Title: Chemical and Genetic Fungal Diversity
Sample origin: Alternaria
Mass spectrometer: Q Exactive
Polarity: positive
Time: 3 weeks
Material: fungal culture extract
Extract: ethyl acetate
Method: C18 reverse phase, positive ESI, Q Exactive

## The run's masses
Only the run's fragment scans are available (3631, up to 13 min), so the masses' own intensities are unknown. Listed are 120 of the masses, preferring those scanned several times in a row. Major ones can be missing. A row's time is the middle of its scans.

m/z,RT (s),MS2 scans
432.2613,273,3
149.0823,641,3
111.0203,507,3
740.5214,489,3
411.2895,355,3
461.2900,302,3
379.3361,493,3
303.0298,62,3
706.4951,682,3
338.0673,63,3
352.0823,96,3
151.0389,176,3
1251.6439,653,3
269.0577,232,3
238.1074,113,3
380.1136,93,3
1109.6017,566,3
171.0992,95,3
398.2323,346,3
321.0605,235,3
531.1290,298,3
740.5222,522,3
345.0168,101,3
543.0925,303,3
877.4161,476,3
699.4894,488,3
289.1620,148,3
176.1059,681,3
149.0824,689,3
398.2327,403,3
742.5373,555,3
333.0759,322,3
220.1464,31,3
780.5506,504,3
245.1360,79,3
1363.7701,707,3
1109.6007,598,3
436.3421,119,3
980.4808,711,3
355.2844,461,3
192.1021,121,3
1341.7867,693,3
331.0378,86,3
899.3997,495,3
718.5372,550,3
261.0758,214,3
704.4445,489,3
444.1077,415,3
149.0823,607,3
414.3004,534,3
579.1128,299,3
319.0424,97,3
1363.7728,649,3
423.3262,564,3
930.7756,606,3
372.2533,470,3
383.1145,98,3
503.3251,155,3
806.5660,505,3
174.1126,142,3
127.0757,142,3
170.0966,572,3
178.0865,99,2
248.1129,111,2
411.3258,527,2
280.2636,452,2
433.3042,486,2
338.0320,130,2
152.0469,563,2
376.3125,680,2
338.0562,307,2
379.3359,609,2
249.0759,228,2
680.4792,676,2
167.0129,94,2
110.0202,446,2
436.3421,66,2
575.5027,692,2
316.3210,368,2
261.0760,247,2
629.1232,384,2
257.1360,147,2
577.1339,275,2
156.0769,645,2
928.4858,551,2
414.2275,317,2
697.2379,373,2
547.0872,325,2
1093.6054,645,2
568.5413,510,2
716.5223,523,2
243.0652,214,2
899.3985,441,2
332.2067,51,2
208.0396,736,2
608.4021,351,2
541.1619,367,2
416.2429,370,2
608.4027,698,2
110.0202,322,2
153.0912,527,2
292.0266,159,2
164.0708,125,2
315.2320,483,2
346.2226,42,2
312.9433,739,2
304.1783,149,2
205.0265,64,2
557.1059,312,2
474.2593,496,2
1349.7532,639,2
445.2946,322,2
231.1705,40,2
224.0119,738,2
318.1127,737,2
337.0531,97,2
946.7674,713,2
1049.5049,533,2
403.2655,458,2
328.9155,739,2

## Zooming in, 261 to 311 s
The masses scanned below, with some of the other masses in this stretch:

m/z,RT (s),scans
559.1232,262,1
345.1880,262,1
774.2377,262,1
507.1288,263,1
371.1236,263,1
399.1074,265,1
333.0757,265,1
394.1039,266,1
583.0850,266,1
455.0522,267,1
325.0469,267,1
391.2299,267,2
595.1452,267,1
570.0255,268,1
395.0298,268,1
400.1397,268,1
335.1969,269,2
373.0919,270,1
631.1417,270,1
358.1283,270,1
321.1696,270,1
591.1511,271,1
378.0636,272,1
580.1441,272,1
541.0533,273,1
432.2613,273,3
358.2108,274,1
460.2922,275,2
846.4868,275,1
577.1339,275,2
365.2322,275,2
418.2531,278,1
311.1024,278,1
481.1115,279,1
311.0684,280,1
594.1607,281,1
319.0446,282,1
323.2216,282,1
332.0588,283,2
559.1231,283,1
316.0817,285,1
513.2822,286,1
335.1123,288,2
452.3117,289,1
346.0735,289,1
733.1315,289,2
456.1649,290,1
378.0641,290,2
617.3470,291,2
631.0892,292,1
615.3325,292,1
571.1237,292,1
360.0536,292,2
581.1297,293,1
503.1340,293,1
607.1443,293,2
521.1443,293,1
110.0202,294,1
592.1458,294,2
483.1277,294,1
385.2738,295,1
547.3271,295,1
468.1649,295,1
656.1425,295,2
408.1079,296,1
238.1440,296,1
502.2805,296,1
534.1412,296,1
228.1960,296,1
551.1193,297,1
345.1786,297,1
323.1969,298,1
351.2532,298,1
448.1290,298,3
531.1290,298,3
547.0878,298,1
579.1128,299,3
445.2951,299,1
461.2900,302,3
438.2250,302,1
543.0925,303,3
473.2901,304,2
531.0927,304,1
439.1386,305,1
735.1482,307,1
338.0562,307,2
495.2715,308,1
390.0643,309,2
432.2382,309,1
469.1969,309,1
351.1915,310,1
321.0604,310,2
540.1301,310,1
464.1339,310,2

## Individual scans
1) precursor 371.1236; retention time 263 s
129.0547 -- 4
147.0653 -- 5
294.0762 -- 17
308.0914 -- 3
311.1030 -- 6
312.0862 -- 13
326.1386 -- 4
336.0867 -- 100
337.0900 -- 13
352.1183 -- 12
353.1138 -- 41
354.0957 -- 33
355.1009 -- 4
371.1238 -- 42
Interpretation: The ion is C19H19N2O6+. (p = 0.97).
Annotated peaks: m/z 147.0653 C6H11O4+; m/z 294.0762 C17H12NO4+ loss of C2H7NO2; m/z 311.1030 C17H15N2O4+ loss of C2H4O2; m/z 312.0862 C17H14NO5+ loss of C2H5NO; m/z 336.0867 C19H14NO5+ loss of H2O + NH3; m/z 353.1138 C19H17N2O5+ loss of H2O; m/z 371.1238 C19H19N2O6+ (precursor)

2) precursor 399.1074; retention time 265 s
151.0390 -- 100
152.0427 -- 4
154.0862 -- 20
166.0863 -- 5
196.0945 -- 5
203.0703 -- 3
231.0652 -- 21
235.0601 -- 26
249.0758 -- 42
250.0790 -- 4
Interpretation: Likely formula C21H18O8 ([M+H]+, ion C21H19O8+). (p = 0.94).
Ranked candidates: Mitorubrinol, Cc1cc(O)cc(O)c1C(=O)OC1(C)C(=O)C=C2C=C(C=CCO)OC=C2C1=O as [M+H]+: 40%; Montagnuphilone A, Cc1cc(O)cc(O)c1C(=O)OC1CC2=C(COC(C=CC(=O)O)=C2)C(=O)C1(C)O as [M+H-H2O]+: 4%; none of these: 56%
Annotated peaks: m/z 151.0390 C8H7O3+; m/z 231.0652 C13H11O4+ loss of C8H8O4; m/z 235.0601 C12H11O5+ loss of C9H8O3; m/z 249.0758 C13H13O5+ loss of C8H6O3

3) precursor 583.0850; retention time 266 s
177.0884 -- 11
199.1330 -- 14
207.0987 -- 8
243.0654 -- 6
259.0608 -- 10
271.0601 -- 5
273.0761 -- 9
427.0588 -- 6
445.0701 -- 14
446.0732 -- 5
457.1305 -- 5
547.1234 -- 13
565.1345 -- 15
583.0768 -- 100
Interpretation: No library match. No formula scored well.

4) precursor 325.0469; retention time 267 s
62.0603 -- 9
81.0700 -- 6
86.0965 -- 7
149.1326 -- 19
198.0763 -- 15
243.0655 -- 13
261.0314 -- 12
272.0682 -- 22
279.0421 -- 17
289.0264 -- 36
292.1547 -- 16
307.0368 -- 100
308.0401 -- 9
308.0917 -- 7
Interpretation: Likely formula C15H13ClO6 ([M+H]+, ion C15H14ClO6+). (p = 0.94).
Annotated peaks: m/z 81.0700 C6H9+; m/z 243.0655 C14H11O4+ loss of CH3ClO2; m/z 261.0314 C14H10ClO3+ loss of CH2O2 + H2O; m/z 272.0682 C15H12O5+•; m/z 279.0421 C14H12ClO4+ loss of CH2O2; m/z 289.0264 C15H10ClO4+ loss of 2 H2O; m/z 307.0368 C15H12ClO5+ loss of H2O

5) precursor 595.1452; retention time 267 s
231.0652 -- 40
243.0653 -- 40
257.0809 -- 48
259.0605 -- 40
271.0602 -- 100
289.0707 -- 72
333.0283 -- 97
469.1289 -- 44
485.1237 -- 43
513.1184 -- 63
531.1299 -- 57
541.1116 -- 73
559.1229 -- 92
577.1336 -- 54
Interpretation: Likely formula C30H26O13 ([M+H]+, ion C30H27O13+). (p = 0.95).
Annotated peaks: m/z 231.0652 C13H11O4+; m/z 243.0653 C14H11O4+; m/z 257.0809 C15H13O4+; m/z 259.0605 C14H11O5+; m/z 271.0602 C15H11O5+; m/z 289.0707 C15H13O6+; m/z 469.1289 C28H21O7+ loss of C2H6O6; m/z 485.1237 C28H21O8+ loss of C2H6O5; m/z 513.1184 C29H21O9+; m/z 531.1299 C29H23O10+ loss of CH2O2 + H2O; m/z 541.1116 C30H21O10+ loss of 3 H2O; m/z 559.1229 C30H23O11+ loss of 2 H2O; m/z 577.1336 C30H25O12+ loss of H2O

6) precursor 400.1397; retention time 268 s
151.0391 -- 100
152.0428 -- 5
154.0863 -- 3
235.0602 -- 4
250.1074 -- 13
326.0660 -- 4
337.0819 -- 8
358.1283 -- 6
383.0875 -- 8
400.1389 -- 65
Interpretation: Likely formula C21H21NO7 ([M+H]+, ion C21H22NO7+). (p = 0.89).
Annotated peaks: m/z 151.0391 C8H7O3+; m/z 250.1074 C13H16NO4+ loss of C8H6O3; m/z 358.1283 C19H20NO6+ loss of C2H2O; m/z 400.1389 C21H22NO7+ (precursor)

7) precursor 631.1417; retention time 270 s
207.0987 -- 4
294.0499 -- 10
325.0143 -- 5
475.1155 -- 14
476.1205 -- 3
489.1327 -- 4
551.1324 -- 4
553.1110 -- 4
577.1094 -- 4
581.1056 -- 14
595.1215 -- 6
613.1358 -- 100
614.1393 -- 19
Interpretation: Best ion formula, uncertain: C31H28NaO13+. Another ion of the same compound would help confirm this.

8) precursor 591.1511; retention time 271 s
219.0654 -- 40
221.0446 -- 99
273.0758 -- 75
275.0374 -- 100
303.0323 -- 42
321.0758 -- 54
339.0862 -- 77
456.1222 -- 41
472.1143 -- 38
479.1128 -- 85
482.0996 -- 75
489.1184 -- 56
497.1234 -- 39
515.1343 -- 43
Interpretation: Likely formula C31H26O12 ([M+H]+, ion C31H27O12+). (p = 0.76).
Annotated peaks: m/z 219.0654 C12H11O4+; m/z 221.0446 C11H9O5+; m/z 273.0758 C15H13O5+; m/z 321.0758 C19H13O5+; m/z 339.0862 C19H15O6+; m/z 472.1143 C27H20O8+•; m/z 479.1128 C29H19O7+; m/z 482.0996 C28H18O8+•; m/z 489.1184 C27H21O9+ loss of C4H6O3; m/z 497.1234 C29H21O8+ loss of C2H6O4; m/z 515.1343 C29H23O9+ loss of C2H4O3

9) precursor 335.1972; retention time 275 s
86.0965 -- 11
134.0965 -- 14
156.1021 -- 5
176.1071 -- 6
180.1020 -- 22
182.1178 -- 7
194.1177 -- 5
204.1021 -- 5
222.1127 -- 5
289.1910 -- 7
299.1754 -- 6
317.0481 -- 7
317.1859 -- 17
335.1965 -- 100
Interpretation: The ion is C18H27N2O4+. (p = 0.92).
Annotated peaks: m/z 86.0965 C5H12N+; m/z 134.0965 C9H12N+; m/z 156.1021 C8H14NO2+ loss of C10H13NO2; m/z 176.1071 C11H14NO+ loss of C7H13NO3; m/z 180.1020 C10H14NO2+ loss of C8H13NO2; m/z 182.1178 C10H16NO2+ loss of C8H11NO2; m/z 194.1177 C11H16NO2+ loss of C7H11NO2; m/z 204.1021 C12H14NO2+ loss of C6H13NO2; m/z 222.1127 C12H16NO3+ loss of C6H11NO; m/z 289.1910 C17H25N2O2+ loss of CH2O2; m/z 299.1754 C18H23N2O2+ loss of 2 H2O; m/z 317.1859 C18H25N2O3+ loss of H2O; m/z 335.1965 C18H27N2O4+ (precursor)

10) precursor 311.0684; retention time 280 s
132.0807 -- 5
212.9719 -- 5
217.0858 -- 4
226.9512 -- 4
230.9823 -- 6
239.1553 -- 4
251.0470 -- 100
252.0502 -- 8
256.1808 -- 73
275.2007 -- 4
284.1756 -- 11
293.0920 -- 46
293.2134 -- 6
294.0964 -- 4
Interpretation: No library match. No formula scored well. Neutral losses: C2H4O2 to 251.0470. Low-mass fragments fit 132.0807 C9H10N+.

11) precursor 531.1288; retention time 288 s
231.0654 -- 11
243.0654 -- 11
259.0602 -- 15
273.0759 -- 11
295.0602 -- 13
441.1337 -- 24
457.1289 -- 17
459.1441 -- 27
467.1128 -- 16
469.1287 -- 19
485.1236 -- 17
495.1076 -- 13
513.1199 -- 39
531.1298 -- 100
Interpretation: The ion is C29H23O10+. (p = 0.99).
Annotated peaks: m/z 231.0654 C13H11O4+; m/z 243.0654 C14H11O4+; m/z 259.0602 C14H11O5+; m/z 273.0759 C15H13O5+; m/z 295.0602 C17H11O5+; m/z 441.1337 C27H21O6+ loss of C2H2O4; m/z 457.1289 C27H21O7+ loss of C2H2O3; m/z 459.1441 C27H23O7+ loss of C2O3; m/z 467.1128 C28H19O7+ loss of CH2O2 + H2O; m/z 469.1287 C28H21O7+ loss of CH2O3; m/z 485.1236 C28H21O8+ loss of CH2O2; m/z 495.1076 C29H19O8+ loss of 2 H2O; m/z 513.1199 C29H21O9+ loss of H2O; m/z 531.1298 C29H23O10+ (precursor)

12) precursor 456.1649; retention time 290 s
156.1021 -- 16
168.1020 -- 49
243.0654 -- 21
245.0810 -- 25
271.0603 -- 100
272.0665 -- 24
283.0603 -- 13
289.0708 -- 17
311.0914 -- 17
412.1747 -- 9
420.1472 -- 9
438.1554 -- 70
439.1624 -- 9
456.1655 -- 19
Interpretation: Best ion formula, uncertain: C24H26NO8+. (p = 0.83).
Annotated peaks: m/z 156.1021 C8H14NO2+; m/z 168.1020 C9H14NO2+; m/z 243.0654 C14H11O4+; m/z 245.0810 C14H13O4+; m/z 271.0603 C15H11O5+ loss of C9H15NO3; m/z 283.0603 C16H11O5+ loss of C8H15NO3; m/z 289.0708 C15H13O6+ loss of C9H13NO2; m/z 311.0914 C18H15O5+ loss of C6H11NO3; m/z 412.1747 C23H26NO6+ loss of CO2; m/z 438.1554 C24H24NO7+ loss of H2O; m/z 456.1655 C24H26NO8+ (precursor)

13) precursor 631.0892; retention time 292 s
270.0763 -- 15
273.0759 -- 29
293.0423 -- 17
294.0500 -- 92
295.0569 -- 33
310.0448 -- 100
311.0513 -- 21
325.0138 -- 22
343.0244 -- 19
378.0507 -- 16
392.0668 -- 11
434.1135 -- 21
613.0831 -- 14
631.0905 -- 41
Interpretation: Likely formula C30H24O12S ([M+Na]+, ion C30H24NaO12S+). (p = 0.75).
Annotated peaks: m/z 311.0513 C19H12NaOS+; m/z 434.1135 C26H19NaO5+•; m/z 631.0905 C30H24NaO12S+ (precursor)

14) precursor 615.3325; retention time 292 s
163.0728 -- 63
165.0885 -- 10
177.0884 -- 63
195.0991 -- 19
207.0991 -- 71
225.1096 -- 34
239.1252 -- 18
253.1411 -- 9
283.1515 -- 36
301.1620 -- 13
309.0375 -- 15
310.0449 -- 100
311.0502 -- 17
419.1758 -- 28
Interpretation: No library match. No formula scored well.

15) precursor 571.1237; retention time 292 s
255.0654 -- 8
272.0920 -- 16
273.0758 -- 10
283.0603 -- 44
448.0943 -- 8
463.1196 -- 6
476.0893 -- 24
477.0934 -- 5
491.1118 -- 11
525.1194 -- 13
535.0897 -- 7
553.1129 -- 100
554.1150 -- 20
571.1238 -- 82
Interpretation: Likely formula C31H22O11 ([M+H]+, ion C31H23O11+). (p = 0.92).
Annotated peaks: m/z 255.0654 C15H11O4+; m/z 273.0758 C15H13O5+; m/z 283.0603 C16H11O5+; m/z 476.0893 C29H16O7+•; m/z 491.1118 C30H19O7+ loss of CH4O4; m/z 525.1194 C30H21O9+ loss of CH2O2; m/z 553.1129 C31H21O10+ loss of H2O; m/z 571.1238 C31H23O11+ (precursor)

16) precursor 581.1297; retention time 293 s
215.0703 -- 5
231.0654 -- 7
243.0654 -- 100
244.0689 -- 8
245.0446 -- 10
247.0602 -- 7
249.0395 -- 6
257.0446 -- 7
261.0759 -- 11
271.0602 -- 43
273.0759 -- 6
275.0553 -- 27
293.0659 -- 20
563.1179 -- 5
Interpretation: Best ion formula, uncertain: C29H25O13+. (p = 0.81).
Annotated peaks: m/z 215.0703 C13H11O3+; m/z 231.0654 C13H11O4+; m/z 243.0654 C14H11O4+; m/z 245.0446 C13H9O5+; m/z 247.0602 C13H11O5+; m/z 249.0395 C12H9O6+; m/z 257.0446 C14H9O5+; m/z 261.0759 C14H13O5+; m/z 271.0602 C15H11O5+; m/z 273.0759 C15H13O5+; m/z 275.0553 C14H11O6+; m/z 293.0659 C14H13O7+; m/z 563.1179 C29H23O12+ loss of H2O

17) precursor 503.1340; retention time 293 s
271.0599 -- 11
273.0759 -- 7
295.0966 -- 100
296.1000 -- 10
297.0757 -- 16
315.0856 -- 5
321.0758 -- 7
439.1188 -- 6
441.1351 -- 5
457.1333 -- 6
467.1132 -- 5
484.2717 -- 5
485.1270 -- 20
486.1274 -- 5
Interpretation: Likely formula C28H22O9 ([M+H]+, ion C28H23O9+). (p = 0.78).
Annotated peaks: m/z 271.0599 C15H11O5+; m/z 273.0759 C15H13O5+; m/z 295.0966 C18H15O4+; m/z 297.0757 C17H13O5+; m/z 315.0856 C17H15O6+ loss of C11H8O3; m/z 321.0758 C19H13O5+ loss of C9H10O4; m/z 439.1188 C27H19O6+ loss of CH2O2 + H2O; m/z 467.1132 C28H19O7+ loss of 2 H2O

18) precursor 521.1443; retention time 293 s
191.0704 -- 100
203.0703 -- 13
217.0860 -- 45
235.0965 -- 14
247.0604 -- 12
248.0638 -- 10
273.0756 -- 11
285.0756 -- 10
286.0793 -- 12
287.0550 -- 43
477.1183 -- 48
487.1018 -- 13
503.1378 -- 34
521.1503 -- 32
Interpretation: Likely formula C28H24O10 ([M+H]+, ion C28H25O10+). (p = 0.73).
Annotated peaks: m/z 191.0704 C11H11O3+; m/z 203.0703 C12H11O3+; m/z 217.0860 C13H13O3+; m/z 235.0965 C13H15O4+; m/z 247.0604 C13H11O5+; m/z 273.0756 C15H13O5+; m/z 285.0756 C16H13O5+; m/z 287.0550 C15H11O6+; m/z 477.1183 C26H21O9+ loss of C2H4O; m/z 487.1018 C27H19O9+; m/z 521.1503 C28H25O10+ (precursor)

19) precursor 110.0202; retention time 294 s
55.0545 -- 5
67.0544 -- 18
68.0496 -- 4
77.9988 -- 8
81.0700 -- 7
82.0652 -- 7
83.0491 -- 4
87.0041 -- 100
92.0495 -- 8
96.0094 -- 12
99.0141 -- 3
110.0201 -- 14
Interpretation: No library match. No formula scored well.

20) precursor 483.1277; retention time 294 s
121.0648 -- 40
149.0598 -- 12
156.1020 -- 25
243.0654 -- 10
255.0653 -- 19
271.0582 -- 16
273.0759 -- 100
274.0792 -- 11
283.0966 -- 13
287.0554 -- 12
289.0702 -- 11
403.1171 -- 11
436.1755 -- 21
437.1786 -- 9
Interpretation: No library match. No formula scored well. Low-mass fragments fit 156.1020 C8H14NO2+, 121.0648 C8H9O+.

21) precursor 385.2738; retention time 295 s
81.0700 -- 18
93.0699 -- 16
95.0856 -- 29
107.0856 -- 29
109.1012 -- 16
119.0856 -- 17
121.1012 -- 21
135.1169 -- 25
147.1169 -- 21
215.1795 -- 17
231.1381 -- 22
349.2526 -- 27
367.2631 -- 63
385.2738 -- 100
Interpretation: The ion is C25H37O3+. (p = 1.00).
Annotated peaks: m/z 81.0700 C6H9+; m/z 93.0699 C7H9+; m/z 95.0856 C7H11+; m/z 107.0856 C8H11+; m/z 109.1012 C8H13+; m/z 119.0856 C9H11+; m/z 121.1012 C9H13+; m/z 135.1169 C10H15+; m/z 147.1169 C11H15+; m/z 215.1795 C16H23+ loss of C9H14O3; m/z 231.1381 C15H19O2+ loss of C10H18O; m/z 349.2526 C25H33O+ loss of 2 H2O; m/z 367.2631 C25H35O2+ loss of H2O; m/z 385.2738 C25H37O3+ (precursor)

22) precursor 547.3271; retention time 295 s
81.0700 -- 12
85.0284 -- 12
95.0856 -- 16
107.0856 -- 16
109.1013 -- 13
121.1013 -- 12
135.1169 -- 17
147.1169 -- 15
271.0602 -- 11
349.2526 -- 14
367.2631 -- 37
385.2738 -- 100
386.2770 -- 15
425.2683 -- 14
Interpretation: Likely formula C31H46O8 ([M+H]+, ion C31H47O8+). (p = 0.84).
Annotated peaks: m/z 81.0700 C6H9+; m/z 85.0284 C4H5O2+; m/z 95.0856 C7H11+; m/z 107.0856 C8H11+; m/z 109.1013 C8H13+; m/z 121.1013 C9H13+; m/z 135.1169 C10H15+; m/z 147.1169 C11H15+; m/z 271.0602 C15H11O5+; m/z 349.2526 C25H33O+ loss of C6H14O7; m/z 367.2631 C25H35O2+ loss of C6H12O6; m/z 385.2738 C25H37O3+ loss of C6H10O5; m/z 425.2683 C27H37O4+ loss of C4H10O4

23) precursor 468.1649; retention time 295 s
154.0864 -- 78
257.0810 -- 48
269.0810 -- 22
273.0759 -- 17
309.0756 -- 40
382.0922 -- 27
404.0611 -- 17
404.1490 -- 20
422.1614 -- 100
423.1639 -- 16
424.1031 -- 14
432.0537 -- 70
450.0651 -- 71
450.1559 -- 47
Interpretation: Likely formula C25H25NO8 ([M+H]+, ion C25H26NO8+). (p = 0.87).
Annotated peaks: m/z 154.0864 C8H12NO2+; m/z 257.0810 C15H13O4+; m/z 269.0810 C16H13O4+ loss of C9H13NO4; m/z 273.0759 C15H13O5+ loss of C10H13NO3; m/z 309.0756 C18H13O5+ loss of C7H13NO3; m/z 382.0922 C20H16NO7+ loss of C5H10O; m/z 404.1490 C24H22NO5+ loss of CH2O2 + H2O; m/z 422.1614 C24H24NO6+ loss of CH2O2; m/z 424.1031 C22H18NO8+ loss of C3H8; m/z 450.1559 C25H24NO7+ loss of H2O

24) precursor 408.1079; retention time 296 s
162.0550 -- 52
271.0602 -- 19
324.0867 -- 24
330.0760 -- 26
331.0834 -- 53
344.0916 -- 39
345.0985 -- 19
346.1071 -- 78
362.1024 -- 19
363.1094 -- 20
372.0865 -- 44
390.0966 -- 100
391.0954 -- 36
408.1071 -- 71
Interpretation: Likely formula C22H17NO7 ([M+H]+, ion C22H18NO7+). (p = 0.88).
Annotated peaks: m/z 162.0550 C9H8NO2+; m/z 271.0602 C15H11O5+ loss of C7H7NO2; m/z 324.0867 C18H14NO5+ loss of C4H4O2; m/z 330.0760 C20H12NO4+ loss of C2H6O3; m/z 331.0834 C20H13NO4+•; m/z 344.0916 C21H14NO4+ loss of CH2O2 + H2O; m/z 346.1071 C21H16NO4+ loss of CH2O3; m/z 362.1024 C21H16NO5+ loss of CH2O2; m/z 363.1094 C21H17NO5+•; m/z 372.0865 C22H14NO5+ loss of 2 H2O; m/z 390.0966 C22H16NO6+ loss of H2O; m/z 408.1071 C22H18NO7+ (precursor)

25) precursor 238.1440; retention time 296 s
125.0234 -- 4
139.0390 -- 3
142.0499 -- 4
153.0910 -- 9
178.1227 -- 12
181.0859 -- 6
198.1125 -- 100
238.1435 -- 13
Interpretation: The ion is C13H20NO3+. (p = 1.00).
Annotated peaks: m/z 153.0910 C9H13O2+ loss of C4H7NO; m/z 178.1227 C11H16NO+ loss of C2H4O2; m/z 181.0859 C10H13O3+ loss of C3H7N; m/z 198.1125 C10H16NO3+ loss of C3H4; m/z 238.1435 C13H20NO3+ (precursor)

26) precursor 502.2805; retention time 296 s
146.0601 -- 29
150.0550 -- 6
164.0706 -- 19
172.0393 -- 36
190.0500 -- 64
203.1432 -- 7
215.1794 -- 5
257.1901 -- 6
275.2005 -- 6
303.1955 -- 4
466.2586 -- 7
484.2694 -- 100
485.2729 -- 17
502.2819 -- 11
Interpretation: The ion is C28H40NO7+. (p = 0.97).
Annotated peaks: m/z 146.0601 C9H8NO+; m/z 150.0550 C8H8NO2+; m/z 164.0706 C9H10NO2+; m/z 172.0393 C10H6NO2+; m/z 190.0500 C10H8NO3+; m/z 203.1432 C14H19O+; m/z 215.1794 C16H23+; m/z 257.1901 C18H25O+; m/z 275.2005 C18H27O2+; m/z 303.1955 C19H27O3+ loss of C9H13NO4; m/z 466.2586 C28H36NO5+ loss of 2 H2O; m/z 484.2694 C28H38NO6+ loss of H2O; m/z 502.2819 C28H40NO7+ (precursor)

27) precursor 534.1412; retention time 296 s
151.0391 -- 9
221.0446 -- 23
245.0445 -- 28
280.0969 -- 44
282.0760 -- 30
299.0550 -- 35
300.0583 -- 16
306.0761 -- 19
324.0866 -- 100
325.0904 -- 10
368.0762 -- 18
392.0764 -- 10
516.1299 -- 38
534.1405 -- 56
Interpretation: Likely formula C28H23NO10 ([M+H]+, ion C28H24NO10+). (p = 0.81).
Annotated peaks: m/z 151.0391 C8H7O3+; m/z 221.0446 C11H9O5+; m/z 245.0445 C13H9O5+; m/z 280.0969 C17H14NO3+; m/z 282.0760 C16H12NO4+; m/z 299.0550 C16H11O6+; m/z 306.0761 C18H12NO4+; m/z 324.0866 C18H14NO5+; m/z 368.0762 C19H14NO7+ loss of C9H10O3; m/z 392.0764 C21H14NO7+ loss of C7H10O3; m/z 516.1299 C28H22NO9+ loss of H2O; m/z 534.1405 C28H24NO10+ (precursor)

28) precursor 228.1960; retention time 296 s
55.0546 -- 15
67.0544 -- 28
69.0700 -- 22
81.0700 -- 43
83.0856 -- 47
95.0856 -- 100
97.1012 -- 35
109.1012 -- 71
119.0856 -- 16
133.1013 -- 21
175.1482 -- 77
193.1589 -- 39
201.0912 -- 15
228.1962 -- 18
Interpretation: The ion is C13H26NO2+. (p = 1.00).
Annotated peaks: m/z 55.0546 C4H7+ loss of C9H19NO2; m/z 67.0544 C5H7+ loss of C8H19NO2; m/z 69.0700 C5H9+ loss of C8H17NO2; m/z 81.0700 C6H9+ loss of C7H17NO2; m/z 83.0856 C6H11+ loss of C7H15NO2; m/z 95.0856 C7H11+ loss of C6H15NO2; m/z 97.1012 C7H13+ loss of C6H13NO2; m/z 109.1012 C8H13+ loss of C5H13NO2; m/z 119.0856 C9H11+; m/z 133.1013 C10H13+; m/z 175.1482 C13H19+ loss of 2 H2O + NH3; m/z 193.1589 C13H21O+ loss of H2O + NH3; m/z 228.1962 C13H26NO2+ (precursor)

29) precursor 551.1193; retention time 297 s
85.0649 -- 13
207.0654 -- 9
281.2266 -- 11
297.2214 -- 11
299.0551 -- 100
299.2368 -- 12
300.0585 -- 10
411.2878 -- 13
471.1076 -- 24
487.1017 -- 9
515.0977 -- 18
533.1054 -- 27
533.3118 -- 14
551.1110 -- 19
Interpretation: Likely formula C28H22O12 ([M+H]+, ion C28H23O12+). (p = 0.93).
Annotated peaks: m/z 85.0649 C5H9O+; m/z 207.0654 C11H11O4+; m/z 299.0551 C16H11O6+; m/z 471.1076 C27H19O8+ loss of CH4O4; m/z 487.1017 C27H19O9+ loss of CH2O2 + H2O; m/z 515.0977 C28H19O10+ loss of 2 H2O

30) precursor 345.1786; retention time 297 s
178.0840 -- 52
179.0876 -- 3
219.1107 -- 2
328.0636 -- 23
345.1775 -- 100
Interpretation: Best ion formula, uncertain: C17H26N2NaO4+. Another ion of the same compound would help confirm this. (p = 0.81).
Annotated peaks: m/z 178.0840 C8H13NNaO2+ loss of C9H13NO2; m/z 345.1775 C17H26N2NaO4+ (precursor)

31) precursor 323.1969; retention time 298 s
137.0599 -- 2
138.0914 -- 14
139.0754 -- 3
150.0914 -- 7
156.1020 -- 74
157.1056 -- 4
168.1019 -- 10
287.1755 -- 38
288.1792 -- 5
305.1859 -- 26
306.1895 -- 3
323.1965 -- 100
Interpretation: Best ion formula, uncertain: C17H27N2O4+. (p = 0.82).
Annotated peaks: m/z 138.0914 C8H12NO+ loss of C9H15NO3; m/z 150.0914 C9H12NO+ loss of C8H15NO3; m/z 156.1020 C8H14NO2+ loss of C9H13NO2; m/z 168.1019 C9H14NO2+ loss of C8H13NO2; m/z 287.1755 C17H23N2O2+ loss of 2 H2O; m/z 305.1859 C17H25N2O3+ loss of H2O; m/z 323.1965 C17H27N2O4+ (precursor)

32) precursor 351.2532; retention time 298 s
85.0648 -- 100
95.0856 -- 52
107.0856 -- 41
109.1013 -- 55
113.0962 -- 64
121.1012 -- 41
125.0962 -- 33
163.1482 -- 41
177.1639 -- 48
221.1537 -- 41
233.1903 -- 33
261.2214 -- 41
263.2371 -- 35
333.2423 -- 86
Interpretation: The ion is C21H35O4+. (p = 1.00).
Annotated peaks: m/z 85.0648 C5H9O+; m/z 95.0856 C7H11+; m/z 107.0856 C8H11+; m/z 109.1013 C8H13+; m/z 113.0962 C7H13O+; m/z 121.1012 C9H13+; m/z 125.0962 C8H13O+; m/z 163.1482 C12H19+ loss of C9H16O4; m/z 177.1639 C13H21+ loss of C8H14O4; m/z 221.1537 C14H21O2+ loss of C7H14O2; m/z 233.1903 C16H25O+ loss of C5H10O3; m/z 261.2214 C18H29O+ loss of C3H6O3; m/z 263.2371 C18H31O+ loss of C3H4O3; m/z 333.2423 C21H33O3+ loss of H2O

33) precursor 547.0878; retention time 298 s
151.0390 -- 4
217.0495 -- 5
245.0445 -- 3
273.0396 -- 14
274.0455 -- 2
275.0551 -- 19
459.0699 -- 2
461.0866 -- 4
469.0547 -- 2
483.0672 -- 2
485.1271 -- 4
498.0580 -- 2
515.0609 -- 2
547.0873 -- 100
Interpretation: Likely formula C28H18O12 ([M+H]+, ion C28H19O12+). (p = 0.93).
Annotated peaks: m/z 151.0390 C8H7O3+; m/z 217.0495 C12H9O4+; m/z 245.0445 C13H9O5+; m/z 273.0396 C14H9O6+; m/z 275.0551 C14H11O6+; m/z 459.0699 C25H15O9+ loss of C3H4O3; m/z 461.0866 C25H17O9+ loss of C3H2O3; m/z 498.0580 C27H14O10+•; m/z 515.0609 C27H15O11+ loss of CH4O; m/z 547.0873 C28H19O12+ (precursor)

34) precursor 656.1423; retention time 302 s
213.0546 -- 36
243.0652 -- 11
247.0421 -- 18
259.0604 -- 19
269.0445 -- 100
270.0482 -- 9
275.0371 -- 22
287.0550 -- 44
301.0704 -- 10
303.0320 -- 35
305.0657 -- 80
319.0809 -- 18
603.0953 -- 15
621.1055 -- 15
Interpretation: Likely formula C31H26O13S ([M+NH4]+, ion C31H30NO13S+). (p = 0.76).
Annotated peaks: m/z 213.0546 C13H9O3+; m/z 243.0652 C14H11O4+; m/z 247.0421 C13H11O3S+; m/z 259.0604 C14H11O5+; m/z 269.0445 C15H9O5+; m/z 275.0371 C14H11O4S+; m/z 287.0550 C15H11O6+; m/z 301.0704 C16H13O6+; m/z 303.0320 C15H11O5S+; m/z 305.0657 C15H13O7+; m/z 319.0809 C16H15O7+; m/z 603.0953 C31H23O11S+ loss of 2 H2O + NH3; m/z 621.1055 C31H25O12S+ loss of H2O + NH3

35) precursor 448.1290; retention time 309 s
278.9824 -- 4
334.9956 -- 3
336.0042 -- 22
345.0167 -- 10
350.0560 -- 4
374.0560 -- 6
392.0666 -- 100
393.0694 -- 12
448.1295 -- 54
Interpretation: Likely metal adduct ion. (p = 0.50)

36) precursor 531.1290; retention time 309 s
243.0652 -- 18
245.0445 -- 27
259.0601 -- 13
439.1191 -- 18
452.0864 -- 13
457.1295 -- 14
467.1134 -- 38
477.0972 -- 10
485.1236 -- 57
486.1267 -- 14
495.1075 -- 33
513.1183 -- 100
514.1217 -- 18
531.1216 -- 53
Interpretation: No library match. Formula candidates: C26H25N2NaO7P+, score 0.40. Neutral losses: H2O to 513.1183, 2 H2O to 495.1075, CH2O2 to 485.1236, CH2O2 + H2O to 467.1134.

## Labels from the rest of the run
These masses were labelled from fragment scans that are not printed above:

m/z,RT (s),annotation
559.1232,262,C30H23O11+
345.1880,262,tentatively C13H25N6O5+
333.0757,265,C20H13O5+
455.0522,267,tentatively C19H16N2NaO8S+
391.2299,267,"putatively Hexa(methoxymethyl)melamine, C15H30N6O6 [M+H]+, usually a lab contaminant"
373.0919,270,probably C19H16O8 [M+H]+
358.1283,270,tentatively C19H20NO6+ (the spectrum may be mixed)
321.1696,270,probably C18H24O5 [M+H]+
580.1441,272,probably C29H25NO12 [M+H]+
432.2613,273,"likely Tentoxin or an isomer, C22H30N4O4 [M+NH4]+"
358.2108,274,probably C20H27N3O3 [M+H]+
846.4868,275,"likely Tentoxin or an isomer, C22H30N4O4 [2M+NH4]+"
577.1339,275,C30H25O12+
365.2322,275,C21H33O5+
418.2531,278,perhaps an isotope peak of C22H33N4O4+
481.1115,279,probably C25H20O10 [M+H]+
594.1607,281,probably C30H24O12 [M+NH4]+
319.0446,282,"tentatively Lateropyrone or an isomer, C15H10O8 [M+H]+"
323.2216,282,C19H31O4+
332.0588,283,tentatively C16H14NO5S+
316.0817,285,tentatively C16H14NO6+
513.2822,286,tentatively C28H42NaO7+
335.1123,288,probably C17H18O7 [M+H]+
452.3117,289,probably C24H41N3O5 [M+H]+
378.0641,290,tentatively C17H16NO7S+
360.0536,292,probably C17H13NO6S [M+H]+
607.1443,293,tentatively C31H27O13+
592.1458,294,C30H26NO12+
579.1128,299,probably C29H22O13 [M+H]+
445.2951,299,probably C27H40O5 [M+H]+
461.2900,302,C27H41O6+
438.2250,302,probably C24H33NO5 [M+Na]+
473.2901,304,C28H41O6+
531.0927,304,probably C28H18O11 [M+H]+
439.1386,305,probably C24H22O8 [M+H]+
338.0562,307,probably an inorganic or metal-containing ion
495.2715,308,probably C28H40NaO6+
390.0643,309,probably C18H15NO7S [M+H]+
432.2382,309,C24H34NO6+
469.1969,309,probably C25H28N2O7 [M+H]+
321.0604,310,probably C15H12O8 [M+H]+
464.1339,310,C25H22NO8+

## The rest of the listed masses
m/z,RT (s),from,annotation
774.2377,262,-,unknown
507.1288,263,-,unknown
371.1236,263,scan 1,C19H19N2O6+
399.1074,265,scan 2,probably C21H18O8 [M+H]+
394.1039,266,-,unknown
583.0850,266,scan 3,unknown
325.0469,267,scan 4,probably C15H13ClO6 [M+H]+
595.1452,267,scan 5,probably C30H26O13 [M+H]+
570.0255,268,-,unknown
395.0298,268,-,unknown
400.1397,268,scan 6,probably C21H21NO7 [M+H]+
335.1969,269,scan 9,C18H27N2O4+
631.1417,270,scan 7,tentatively C31H28NaO13+
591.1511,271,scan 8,probably C31H26O12 [M+H]+
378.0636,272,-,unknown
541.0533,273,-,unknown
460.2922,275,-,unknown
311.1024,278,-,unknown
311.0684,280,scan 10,unknown
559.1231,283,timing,probably [M+H-H2O]+ of the molecule that gives 594.1607 (C30H24O12)
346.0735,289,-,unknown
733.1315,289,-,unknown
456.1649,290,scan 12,tentatively C24H26NO8+
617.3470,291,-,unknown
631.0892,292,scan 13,probably C30H24O12S [M+Na]+
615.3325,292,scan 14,unknown
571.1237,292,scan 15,probably C31H22O11 [M+H]+
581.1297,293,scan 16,tentatively C29H25O13+
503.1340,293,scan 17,probably C28H22O9 [M+H]+
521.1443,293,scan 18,probably C28H24O10 [M+H]+
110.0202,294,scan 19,unknown
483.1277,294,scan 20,unknown
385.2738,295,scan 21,C25H37O3+
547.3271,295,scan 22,probably C31H46O8 [M+H]+
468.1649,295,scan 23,probably C25H25NO8 [M+H]+
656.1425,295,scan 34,probably C31H26O13S [M+NH4]+
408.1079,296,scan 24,probably C22H17NO7 [M+H]+
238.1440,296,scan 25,C13H20NO3+
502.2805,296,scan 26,C28H40NO7+
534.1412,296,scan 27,probably C28H23NO10 [M+H]+
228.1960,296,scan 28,C13H26NO2+
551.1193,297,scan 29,probably C28H22O12 [M+H]+
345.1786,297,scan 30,tentatively C17H26N2NaO4+
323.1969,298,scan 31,tentatively C17H27N2O4+
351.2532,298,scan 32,C21H35O4+
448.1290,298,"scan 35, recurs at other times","probably a metal adduct ion (perhaps background, or a peak's tail)"
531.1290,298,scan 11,C29H23O10+
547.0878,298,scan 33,probably C28H18O12 [M+H]+
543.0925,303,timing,probably [M+H-2H2O]+ of the molecule that gives 579.1128 (C29H22O13)
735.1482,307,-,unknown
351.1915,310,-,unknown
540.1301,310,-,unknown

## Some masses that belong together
- At 281 s, 2 masses probably come from one molecule, C30H24O12: 594.1607 [M+NH4]+ and 559.1231 [M+H-H2O]+.
- At 299 s, 2 masses probably come from one molecule, C29H22O13: 579.1128 [M+H]+ and 543.0925 [M+H-2H2O]+.